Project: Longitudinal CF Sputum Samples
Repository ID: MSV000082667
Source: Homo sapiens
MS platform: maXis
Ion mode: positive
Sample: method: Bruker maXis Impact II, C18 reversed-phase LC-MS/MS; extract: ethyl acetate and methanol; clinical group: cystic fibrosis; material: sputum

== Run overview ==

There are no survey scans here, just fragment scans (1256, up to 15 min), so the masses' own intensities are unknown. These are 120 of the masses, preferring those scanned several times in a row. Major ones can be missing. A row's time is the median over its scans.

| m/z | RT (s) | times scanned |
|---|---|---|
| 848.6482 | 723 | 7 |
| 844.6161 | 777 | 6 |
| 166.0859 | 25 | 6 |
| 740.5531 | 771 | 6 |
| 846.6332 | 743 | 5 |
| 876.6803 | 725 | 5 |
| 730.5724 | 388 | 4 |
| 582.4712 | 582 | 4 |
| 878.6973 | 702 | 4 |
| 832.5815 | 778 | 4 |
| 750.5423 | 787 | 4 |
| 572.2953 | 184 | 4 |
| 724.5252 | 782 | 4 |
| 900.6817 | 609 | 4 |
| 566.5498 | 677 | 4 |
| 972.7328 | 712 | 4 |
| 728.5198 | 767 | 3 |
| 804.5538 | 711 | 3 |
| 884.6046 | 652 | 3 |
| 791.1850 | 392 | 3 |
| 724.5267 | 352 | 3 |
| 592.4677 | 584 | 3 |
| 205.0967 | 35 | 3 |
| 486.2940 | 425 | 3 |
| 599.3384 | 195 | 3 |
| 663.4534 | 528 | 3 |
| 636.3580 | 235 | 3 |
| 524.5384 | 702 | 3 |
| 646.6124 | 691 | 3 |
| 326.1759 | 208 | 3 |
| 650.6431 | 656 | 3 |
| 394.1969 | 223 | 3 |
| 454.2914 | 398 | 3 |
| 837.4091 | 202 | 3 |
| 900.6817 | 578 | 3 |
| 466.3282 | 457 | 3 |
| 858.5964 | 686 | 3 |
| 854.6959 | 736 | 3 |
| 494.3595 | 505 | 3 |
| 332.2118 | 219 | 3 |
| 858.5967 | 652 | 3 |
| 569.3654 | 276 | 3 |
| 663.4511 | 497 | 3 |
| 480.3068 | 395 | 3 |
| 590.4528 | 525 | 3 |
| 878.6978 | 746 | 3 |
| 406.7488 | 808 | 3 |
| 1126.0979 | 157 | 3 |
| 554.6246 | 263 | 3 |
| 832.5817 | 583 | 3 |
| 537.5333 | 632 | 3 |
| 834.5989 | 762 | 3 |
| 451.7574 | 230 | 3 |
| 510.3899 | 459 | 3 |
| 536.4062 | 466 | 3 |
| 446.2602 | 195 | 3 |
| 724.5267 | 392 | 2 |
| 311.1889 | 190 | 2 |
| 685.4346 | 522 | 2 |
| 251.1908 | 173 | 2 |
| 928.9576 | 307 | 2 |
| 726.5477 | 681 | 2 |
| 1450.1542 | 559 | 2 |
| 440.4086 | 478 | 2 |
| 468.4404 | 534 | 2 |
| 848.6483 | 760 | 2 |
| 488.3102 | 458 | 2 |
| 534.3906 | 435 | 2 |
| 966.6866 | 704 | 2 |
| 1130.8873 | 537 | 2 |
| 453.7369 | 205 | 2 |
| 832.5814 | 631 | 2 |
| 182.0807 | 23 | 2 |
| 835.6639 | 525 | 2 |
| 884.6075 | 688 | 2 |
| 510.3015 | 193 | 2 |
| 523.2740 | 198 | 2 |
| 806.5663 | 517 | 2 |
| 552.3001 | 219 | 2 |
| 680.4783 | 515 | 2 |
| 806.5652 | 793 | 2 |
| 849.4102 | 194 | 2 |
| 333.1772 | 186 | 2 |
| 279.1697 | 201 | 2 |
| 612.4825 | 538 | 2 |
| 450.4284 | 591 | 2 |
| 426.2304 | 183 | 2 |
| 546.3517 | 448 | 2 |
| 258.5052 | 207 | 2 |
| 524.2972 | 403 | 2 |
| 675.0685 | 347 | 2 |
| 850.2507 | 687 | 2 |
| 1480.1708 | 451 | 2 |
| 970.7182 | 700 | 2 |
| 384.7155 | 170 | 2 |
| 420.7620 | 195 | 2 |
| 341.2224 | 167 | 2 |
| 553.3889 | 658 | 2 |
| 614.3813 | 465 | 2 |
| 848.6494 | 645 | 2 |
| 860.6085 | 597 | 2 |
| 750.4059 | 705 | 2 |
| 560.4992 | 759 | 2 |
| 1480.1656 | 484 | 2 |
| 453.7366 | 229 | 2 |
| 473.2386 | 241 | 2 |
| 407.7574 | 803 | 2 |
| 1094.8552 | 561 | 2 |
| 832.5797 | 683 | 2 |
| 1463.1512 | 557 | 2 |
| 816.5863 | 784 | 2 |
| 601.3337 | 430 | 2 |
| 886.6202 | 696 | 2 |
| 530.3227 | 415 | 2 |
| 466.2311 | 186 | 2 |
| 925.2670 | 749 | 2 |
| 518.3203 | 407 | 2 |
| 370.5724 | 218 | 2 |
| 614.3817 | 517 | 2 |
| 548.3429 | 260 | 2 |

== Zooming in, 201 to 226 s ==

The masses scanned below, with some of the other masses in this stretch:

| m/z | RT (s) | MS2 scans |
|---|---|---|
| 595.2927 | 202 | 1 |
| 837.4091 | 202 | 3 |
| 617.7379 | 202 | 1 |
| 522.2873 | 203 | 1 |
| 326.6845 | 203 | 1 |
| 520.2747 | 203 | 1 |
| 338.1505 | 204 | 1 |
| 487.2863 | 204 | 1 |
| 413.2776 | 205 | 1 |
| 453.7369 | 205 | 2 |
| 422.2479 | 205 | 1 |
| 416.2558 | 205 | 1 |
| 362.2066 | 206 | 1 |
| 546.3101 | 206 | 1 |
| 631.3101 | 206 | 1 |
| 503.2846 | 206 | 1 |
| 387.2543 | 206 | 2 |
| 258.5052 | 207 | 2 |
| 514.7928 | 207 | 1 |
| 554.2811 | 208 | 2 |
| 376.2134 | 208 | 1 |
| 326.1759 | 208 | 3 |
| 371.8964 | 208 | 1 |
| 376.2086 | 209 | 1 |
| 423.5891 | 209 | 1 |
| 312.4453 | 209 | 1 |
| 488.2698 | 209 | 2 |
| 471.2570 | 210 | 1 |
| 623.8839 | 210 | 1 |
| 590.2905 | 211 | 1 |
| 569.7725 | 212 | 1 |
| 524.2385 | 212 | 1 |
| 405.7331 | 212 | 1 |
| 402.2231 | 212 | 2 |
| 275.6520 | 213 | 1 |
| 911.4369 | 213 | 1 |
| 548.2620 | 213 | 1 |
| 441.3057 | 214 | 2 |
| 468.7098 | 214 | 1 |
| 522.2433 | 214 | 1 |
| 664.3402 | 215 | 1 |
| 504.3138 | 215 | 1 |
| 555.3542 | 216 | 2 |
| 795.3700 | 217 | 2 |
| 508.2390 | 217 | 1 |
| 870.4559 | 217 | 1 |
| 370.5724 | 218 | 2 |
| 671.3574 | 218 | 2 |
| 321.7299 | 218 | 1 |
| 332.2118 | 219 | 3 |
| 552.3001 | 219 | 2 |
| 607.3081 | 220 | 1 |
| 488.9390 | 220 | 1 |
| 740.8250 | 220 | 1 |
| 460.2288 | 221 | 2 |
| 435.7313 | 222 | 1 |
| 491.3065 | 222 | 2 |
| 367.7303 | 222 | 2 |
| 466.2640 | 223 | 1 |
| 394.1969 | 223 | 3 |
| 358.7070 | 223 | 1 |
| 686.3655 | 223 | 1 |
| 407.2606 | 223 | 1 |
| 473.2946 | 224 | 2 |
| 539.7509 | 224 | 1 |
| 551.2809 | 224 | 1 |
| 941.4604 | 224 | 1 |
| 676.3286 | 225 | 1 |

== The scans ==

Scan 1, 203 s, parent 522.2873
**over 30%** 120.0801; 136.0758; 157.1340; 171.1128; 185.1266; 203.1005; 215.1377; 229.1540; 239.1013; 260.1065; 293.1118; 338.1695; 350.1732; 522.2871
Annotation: Low-mass fragments fit 171.1128 C8H15N2O2+, 136.0758 C8H10NO+, 120.0801 C8H10N+. Often a marker: 136.0758 (tyrosine immonium), 120.0801 (phenylalanine immonium); isomers are possible.

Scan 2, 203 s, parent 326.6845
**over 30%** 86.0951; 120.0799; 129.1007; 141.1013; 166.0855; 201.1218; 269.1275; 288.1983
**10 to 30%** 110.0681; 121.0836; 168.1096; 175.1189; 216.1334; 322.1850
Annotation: Low-mass fragments fit 120.0799 C8H10N+. Often a marker: 120.0799 (phenylalanine immonium); isomers are possible.

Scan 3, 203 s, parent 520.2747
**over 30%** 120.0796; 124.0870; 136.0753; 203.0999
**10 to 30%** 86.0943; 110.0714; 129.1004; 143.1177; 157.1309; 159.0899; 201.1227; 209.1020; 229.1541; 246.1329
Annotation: Best ion formula, uncertain: C25H38N5O7+. A better scan would help confirm this. Confidence 0.71.
Peaks: 246.1329: C11H20NO5+ | 229.1541: C11H21N2O3+ | 201.1227: C9H17N2O3+ | 143.1177: C7H15N2O+ | 136.0753: C8H10NO+ | 124.0870: C6H10N3+ | 120.0796: C8H10N+ | 110.0714: C5H8N3+
Structure candidates for C25H37N5O7 [M+H]+, most likely first: CCOC(=O)C(NC(=O)CNC(=O)C(Cc1ccccc1)NC(=O)C(CC(C)C)NC(=O)CN)C(C)=O 0.09 | CCC(C)C(NC(=O)C(CC(C)C)NC(=O)O)C(=O)C(=O)NCC(=O)NC(Cc1ccccc1)C(N)=O 0.04 | not listed 0.87

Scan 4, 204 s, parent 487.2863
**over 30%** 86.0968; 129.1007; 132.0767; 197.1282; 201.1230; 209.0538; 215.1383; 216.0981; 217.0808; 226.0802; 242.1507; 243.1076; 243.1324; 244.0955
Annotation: Best ion formula, uncertain: C21H39N6O7+. Confidence 0.69.
Peaks: 244.0955: C14H14NO3+ | 243.1324: C11H19N2O4+ | 243.1076: C9H15N4O4+ | 226.0802: C7H10N6O3+• | 217.0808: C8H13N2O5+ | 216.0981: C8H14N3O4+ | 215.1383: C10H19N2O3+ | 209.0538: C7H7N5O3+• | 201.1230: C9H17N2O3+ | 197.1282: C10H17N2O2+ | 132.0767: C4H10N3O2+ | 86.0968: C5H12N+

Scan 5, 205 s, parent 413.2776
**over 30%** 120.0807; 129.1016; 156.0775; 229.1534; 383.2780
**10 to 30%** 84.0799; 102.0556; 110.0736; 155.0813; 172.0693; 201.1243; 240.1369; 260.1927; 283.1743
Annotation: Low-mass fragments fit 155.0813 C7H11N2O2+, 129.1016 C6H13N2O+, 120.0807 C8H10N+. Often a marker: 120.0807 (phenylalanine immonium); isomers are possible.

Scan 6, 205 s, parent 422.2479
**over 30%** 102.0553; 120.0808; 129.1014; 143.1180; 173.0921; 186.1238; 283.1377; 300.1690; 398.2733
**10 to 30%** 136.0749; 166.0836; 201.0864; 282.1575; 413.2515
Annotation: Low-mass fragments fit 173.0921 C7H13N2O3+, 143.1180 C7H15N2O+, 136.0749 C8H10NO+, 120.0808 C8H10N+. Often a marker: 136.0749 (tyrosine immonium), 120.0808 (phenylalanine immonium); isomers are possible. Formula candidates: C18H36N3O8+ 0.08.

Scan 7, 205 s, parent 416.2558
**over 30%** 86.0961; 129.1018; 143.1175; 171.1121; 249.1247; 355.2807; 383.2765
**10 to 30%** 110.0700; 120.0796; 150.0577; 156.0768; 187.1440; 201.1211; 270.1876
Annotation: Low-mass fragments fit 171.1121 C8H15N2O2+, 143.1175 C7H15N2O+, 129.1018 C6H13N2O+, 86.0961 C5H12N+. Often a marker: 86.0961 (leucine or isoleucine immonium); isomers are possible.

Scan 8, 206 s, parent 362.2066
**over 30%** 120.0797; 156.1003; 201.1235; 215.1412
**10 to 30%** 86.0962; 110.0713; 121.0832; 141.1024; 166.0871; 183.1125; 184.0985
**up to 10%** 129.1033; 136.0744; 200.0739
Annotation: Likely formula C19H27N3O4 ([M+H]+, ion C19H28N3O4+). Confidence 0.82.
Peaks: 215.1412: C13H17N3+• | 201.1235: C9H17N2O3+ | 184.0985: C12H12N2+• | 183.1125: C9H15N2O2+ | 141.1024: C7H13N2O+ | 136.0744: C8H10NO+ | 120.0797: C8H10N+ | 110.0713: C5H8N3+ | 86.0962: C5H12N+

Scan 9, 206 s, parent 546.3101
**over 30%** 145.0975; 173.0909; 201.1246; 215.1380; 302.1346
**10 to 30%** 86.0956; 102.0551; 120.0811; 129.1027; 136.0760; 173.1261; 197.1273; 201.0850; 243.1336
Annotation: Best ion formula, uncertain: C24H44N5O9+. Confidence 0.65.
Peaks: 302.1346: C12H20N3O6+ | 243.1336: C11H19N2O4+ | 215.1380: C10H19N2O3+ | 201.1246: C12H15N3+• | 201.0850: C6H11N5O3+• | 197.1273: C10H17N2O2+ | 173.0909: C7H13N2O3+ | 145.0975: C6H13N2O2+ | 136.0760: C8H10NO+ | 129.1027: C6H13N2O+ | 120.0811: C8H10N+ | 102.0551: C4H8NO2+ | 86.0956: C5H12N+

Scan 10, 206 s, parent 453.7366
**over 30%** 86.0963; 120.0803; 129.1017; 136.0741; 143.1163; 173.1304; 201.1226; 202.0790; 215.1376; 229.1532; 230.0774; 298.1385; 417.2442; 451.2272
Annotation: Low-mass fragments fit 129.1017 C6H13N2O+, 120.0803 C8H10N+, 86.0963 C5H12N+. Often a marker: 120.0803 (phenylalanine immonium); isomers are possible.

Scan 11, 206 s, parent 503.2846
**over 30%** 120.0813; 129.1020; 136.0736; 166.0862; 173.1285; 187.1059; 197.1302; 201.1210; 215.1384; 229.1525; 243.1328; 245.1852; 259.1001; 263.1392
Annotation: Best ion formula, uncertain: C26H39N4O6+. Confidence 0.68.
Peaks: 263.1392: C14H19N2O3+ | 245.1852: C12H25N2O3+ | 243.1328: C11H19N2O4+ | 215.1384: C10H19N2O3+ | 173.1285: C8H17N2O2+ | 166.0862: C9H12NO2+ | 136.0736: C6H8N4+• | 129.1020: C6H13N2O+ | 120.0813: C8H10N+

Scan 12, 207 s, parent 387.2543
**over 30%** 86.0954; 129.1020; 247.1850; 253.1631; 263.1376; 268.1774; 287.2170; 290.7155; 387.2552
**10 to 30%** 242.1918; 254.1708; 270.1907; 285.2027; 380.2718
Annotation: Low-mass fragments fit 129.1020 C6H13N2O+.

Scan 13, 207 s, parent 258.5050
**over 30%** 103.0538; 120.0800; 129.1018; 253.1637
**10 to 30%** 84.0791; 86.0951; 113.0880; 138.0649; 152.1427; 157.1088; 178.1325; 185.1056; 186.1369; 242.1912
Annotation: Not annotated.

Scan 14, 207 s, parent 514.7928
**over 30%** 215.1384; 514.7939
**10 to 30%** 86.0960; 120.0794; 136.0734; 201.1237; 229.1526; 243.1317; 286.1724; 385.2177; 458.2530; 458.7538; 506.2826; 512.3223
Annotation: Low-mass fragments fit 86.0960 C5H12N+. Often a marker: 86.0960 (leucine or isoleucine immonium); isomers are possible.

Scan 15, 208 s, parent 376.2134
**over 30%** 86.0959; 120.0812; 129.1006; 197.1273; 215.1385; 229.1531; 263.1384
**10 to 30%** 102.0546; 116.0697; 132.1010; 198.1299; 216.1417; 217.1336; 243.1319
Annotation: Low-mass fragments fit 116.0697 C5H10NO2+, 102.0546 C4H8NO2+, 86.0959 C5H12N+. Often a marker: 86.0959 (leucine or isoleucine immonium); isomers are possible.

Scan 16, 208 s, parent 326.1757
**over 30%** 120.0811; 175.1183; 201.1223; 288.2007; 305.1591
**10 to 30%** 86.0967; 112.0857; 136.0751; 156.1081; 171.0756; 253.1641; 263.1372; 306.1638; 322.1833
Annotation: Low-mass fragments fit 136.0751 C8H10NO+, 86.0967 C5H12N+. Often a marker: 136.0751 (tyrosine immonium), 86.0967 (leucine or isoleucine immonium); isomers are possible.

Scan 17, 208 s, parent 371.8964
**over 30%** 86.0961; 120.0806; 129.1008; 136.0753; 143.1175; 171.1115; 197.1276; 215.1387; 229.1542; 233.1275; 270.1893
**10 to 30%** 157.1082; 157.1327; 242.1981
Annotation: Low-mass fragments fit 157.1327 C8H17N2O+, 157.1082 C6H13N4O+, 143.1175 C7H15N2O+, 136.0753 C8H10NO+, 120.0806 C8H10N+, 86.0961 C5H12N+. Often a marker: 136.0753 (tyrosine immonium), 120.0806 (phenylalanine immonium), 86.0961 (leucine or isoleucine immonium); isomers are possible.

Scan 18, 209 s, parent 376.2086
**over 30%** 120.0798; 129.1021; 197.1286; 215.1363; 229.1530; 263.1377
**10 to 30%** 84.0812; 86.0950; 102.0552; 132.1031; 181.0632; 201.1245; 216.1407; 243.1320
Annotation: Low-mass fragments fit 129.1021 C6H13N2O+, 102.0552 C4H8NO2+.

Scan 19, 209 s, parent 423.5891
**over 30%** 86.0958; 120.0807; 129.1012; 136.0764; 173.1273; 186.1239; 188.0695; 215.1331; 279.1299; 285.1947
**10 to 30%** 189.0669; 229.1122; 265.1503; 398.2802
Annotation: Low-mass fragments fit 120.0807 C8H10N+, 86.0958 C5H12N+. Often a marker: 120.0807 (phenylalanine immonium), 86.0958 (leucine or isoleucine immonium); isomers are possible.

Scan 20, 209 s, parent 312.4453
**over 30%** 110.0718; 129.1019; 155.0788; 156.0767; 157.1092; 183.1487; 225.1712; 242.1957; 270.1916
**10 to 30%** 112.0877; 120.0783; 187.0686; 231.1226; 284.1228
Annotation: No annotation.

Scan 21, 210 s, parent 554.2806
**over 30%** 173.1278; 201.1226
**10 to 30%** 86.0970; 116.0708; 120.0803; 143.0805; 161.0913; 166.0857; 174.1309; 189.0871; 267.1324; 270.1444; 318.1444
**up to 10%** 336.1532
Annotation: Likely formula C25H39N5O9 ([M+H]+, ion C25H40N5O9+). Confidence 0.86.
Peaks: 336.1532: C16H22N3O5+ | 318.1444: C16H20N3O4+ | 270.1444: C12H20N3O4+ | 267.1324: C13H19N2O4+ | 201.1226: C9H17N2O3+ | 189.0871: C7H13N2O4+ | 173.1278: C8H17N2O2+ | 166.0857: C9H12NO2+ | 161.0913: C6H13N2O3+ | 143.0805: C6H11N2O2+ | 120.0803: C8H10N+ | 116.0708: C5H10NO2+ | 86.0970: C5H12N+
Structure candidates for C25H39N5O9 [M+H]+, most likely first: CC(C)CC(NC(=O)C(N)CO)C(=O)NC(CO)C(=O)NC(C(=O)NC(Cc1ccccc1)C(=O)O)C(C)O (in silico) 0.07 | CCC(C)C(NC(=O)C(N)CO)C(=O)NC(CO)C(=O)NC(C(=O)NC(Cc1ccccc1)C(=O)O)C(C)O (in silico) 0.04 | not listed 0.89

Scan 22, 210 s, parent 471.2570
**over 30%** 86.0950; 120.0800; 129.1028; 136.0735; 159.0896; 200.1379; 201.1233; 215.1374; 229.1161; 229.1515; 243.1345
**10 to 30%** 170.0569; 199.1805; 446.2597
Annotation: Best ion formula, uncertain: C20H35N6O7+. The call may need more than this one scan. Confidence 0.54.
Peaks: 243.1345: C12H15N6+ | 229.1161: C8H15N5O3+• | 201.1233: C9H17N2O3+ | 200.1379: C9H18N3O2+ | 199.1805: C11H23N2O+ | 170.0569: C8H10O4+• | 129.1028: C6H13N2O+ | 120.0800: C8H10N+

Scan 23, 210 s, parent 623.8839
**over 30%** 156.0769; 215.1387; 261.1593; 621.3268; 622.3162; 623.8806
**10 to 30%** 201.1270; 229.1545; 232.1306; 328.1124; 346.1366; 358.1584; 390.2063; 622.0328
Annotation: No annotation.

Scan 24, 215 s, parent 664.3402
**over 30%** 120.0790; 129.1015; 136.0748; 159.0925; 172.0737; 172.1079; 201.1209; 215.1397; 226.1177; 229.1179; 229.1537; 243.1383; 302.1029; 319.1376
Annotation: Low-mass fragments fit 172.1079 C7H14N3O2+, 129.1015 C6H13N2O+.

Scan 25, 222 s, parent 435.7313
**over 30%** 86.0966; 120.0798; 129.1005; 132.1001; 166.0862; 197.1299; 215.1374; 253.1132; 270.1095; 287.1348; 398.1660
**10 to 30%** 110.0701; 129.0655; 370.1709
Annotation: Low-mass fragments fit 166.0862 C9H12NO2+, 129.0655 C5H9N2O2+, 86.0966 C5H12N+. Often a marker: 86.0966 (leucine or isoleucine immonium); isomers are possible.

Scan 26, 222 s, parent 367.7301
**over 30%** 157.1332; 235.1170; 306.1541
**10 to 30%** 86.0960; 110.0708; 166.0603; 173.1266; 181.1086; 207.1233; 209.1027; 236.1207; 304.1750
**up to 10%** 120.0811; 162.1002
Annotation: Low-mass fragments fit 157.1332 C8H17N2O+, 110.0708 C5H8N3+, 86.0960 C5H12N+. Often a marker: 110.0708 (histidine immonium); isomers are possible.

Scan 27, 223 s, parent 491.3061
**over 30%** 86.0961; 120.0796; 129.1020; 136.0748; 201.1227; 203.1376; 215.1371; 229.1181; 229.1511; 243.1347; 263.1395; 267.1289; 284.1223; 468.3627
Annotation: Low-mass fragments fit 129.1020 C6H13N2O+, 86.0961 C5H12N+. Often a marker: 86.0961 (leucine or isoleucine immonium); isomers are possible.

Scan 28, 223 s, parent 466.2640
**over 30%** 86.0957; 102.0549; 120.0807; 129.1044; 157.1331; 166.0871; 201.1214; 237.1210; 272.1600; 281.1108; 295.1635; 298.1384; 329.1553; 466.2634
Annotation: Low-mass fragments fit 157.1331 C8H17N2O+, 120.0807 C8H10N+, 102.0549 C4H8NO2+, 86.0957 C5H12N+. Often a marker: 120.0807 (phenylalanine immonium), 86.0957 (leucine or isoleucine immonium); isomers are possible.

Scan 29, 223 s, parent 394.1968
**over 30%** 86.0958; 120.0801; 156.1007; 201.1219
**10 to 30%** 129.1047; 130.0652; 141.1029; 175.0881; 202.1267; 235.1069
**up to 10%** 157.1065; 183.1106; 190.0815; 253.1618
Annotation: [M+H]+ of C19H27N3O6; a weak lead is Leu-Phe-Asp, CC(C)CC(N)C(=O)NC(Cc1ccccc1)C(=O)NC(CC(=O)O)C(=O)O or something close to it. Confidence 0.52.
Peaks: 235.1069: C12H15N2O3+ | 201.1219: C9H17N2O3+ | 190.0815: C6H12N3O4+ | 156.1007: C8H14NO2+ | 130.0652: C9H8N+ | 120.0801: C8H10N+ | 86.0958: C5H12N+

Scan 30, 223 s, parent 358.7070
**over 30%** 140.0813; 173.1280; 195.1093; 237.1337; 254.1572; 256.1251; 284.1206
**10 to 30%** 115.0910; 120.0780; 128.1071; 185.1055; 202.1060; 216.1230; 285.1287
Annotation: Low-mass fragments fit 140.0813 C6H10N3O+, 128.1071 C7H14NO+.

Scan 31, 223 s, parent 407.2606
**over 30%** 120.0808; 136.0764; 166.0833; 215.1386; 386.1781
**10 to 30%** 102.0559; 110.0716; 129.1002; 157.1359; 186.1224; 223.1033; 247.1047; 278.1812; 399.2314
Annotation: Low-mass fragments fit 120.0808 C8H10N+. Often a marker: 120.0808 (phenylalanine immonium); isomers are possible.

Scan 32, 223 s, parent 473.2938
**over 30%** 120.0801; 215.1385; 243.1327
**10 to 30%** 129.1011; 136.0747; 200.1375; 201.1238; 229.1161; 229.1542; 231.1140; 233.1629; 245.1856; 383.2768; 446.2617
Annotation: Likely formula C22H40N4O7 ([M+H]+, ion C22H41N4O7+). A better scan would help confirm this. Confidence 0.74.
Peaks: 383.2768: C20H37N3O4+• | 245.1856: C12H25N2O3+ | 243.1327: C11H19N2O4+ | 229.1542: C11H21N2O3+ | 215.1385: C10H19N2O3+ | 201.1238: C9H17N2O3+ | 136.0747: C8H10NO+ | 129.1011: C6H13N2O+ | 120.0801: C8H10N+

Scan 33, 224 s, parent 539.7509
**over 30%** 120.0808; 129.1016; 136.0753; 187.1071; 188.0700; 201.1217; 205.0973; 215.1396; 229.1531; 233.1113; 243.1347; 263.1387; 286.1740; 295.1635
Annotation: Low-mass fragments fit 136.0753 C8H10NO+, 129.1016 C6H13N2O+, 120.0808 C8H10N+. Often a marker: 136.0753 (tyrosine immonium), 120.0808 (phenylalanine immonium); isomers are possible.

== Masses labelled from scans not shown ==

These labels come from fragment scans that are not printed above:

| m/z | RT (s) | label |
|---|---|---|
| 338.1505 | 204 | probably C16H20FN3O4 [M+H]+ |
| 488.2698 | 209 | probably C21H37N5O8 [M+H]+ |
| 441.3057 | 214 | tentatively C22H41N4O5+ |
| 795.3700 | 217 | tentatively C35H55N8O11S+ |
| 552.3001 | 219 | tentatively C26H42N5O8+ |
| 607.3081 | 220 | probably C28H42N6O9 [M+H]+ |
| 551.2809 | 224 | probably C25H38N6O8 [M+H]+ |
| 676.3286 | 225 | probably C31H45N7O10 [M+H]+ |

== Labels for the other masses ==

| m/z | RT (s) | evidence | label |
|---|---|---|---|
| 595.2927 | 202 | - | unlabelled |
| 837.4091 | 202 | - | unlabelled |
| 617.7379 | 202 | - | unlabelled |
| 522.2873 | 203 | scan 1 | unlabelled |
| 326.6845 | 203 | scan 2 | unlabelled |
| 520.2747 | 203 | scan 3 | tentatively C25H38N5O7+ |
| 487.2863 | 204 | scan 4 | tentatively C21H39N6O7+ |
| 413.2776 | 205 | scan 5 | unlabelled |
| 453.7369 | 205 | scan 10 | unlabelled |
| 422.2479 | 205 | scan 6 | unlabelled |
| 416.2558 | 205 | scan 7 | unlabelled |
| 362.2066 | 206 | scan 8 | probably C19H27N3O4 [M+H]+ |
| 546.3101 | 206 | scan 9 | tentatively C24H44N5O9+ |
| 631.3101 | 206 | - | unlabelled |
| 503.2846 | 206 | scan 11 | tentatively C26H39N4O6+ |
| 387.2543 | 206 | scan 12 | unlabelled |
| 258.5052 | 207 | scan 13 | unlabelled |
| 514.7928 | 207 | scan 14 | unlabelled |
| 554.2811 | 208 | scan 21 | probably C25H39N5O9 [M+H]+ |
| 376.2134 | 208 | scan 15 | unlabelled |
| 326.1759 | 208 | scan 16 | unlabelled |
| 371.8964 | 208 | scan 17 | unlabelled |
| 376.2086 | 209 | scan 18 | unlabelled |
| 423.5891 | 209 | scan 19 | unlabelled |
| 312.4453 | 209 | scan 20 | unlabelled |
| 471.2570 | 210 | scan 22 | tentatively C20H35N6O7+ |
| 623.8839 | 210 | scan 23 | unlabelled |
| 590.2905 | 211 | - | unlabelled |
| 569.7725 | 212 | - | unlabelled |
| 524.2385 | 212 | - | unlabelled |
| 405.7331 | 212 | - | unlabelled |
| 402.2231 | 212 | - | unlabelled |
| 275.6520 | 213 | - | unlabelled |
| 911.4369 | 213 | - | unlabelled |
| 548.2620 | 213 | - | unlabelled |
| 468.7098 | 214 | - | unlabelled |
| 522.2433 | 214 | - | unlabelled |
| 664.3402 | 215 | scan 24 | unlabelled |
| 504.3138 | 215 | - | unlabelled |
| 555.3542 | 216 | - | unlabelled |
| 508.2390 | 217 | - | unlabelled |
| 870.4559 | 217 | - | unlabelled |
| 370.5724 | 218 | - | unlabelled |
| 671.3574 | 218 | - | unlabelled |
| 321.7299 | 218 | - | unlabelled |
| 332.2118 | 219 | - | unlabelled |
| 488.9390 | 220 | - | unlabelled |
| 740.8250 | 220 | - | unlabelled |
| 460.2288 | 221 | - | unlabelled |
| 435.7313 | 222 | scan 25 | unlabelled |
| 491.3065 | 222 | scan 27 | unlabelled |
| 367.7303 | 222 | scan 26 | unlabelled |
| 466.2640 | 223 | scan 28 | unlabelled |
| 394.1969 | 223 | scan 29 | tentatively Leu-Phe-Asp or an isomer, C19H27N3O6 [M+H]+ |
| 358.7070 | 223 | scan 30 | unlabelled |
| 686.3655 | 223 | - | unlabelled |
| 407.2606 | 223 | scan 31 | unlabelled |
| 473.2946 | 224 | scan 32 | probably C22H40N4O7 [M+H]+ |
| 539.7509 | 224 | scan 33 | unlabelled |
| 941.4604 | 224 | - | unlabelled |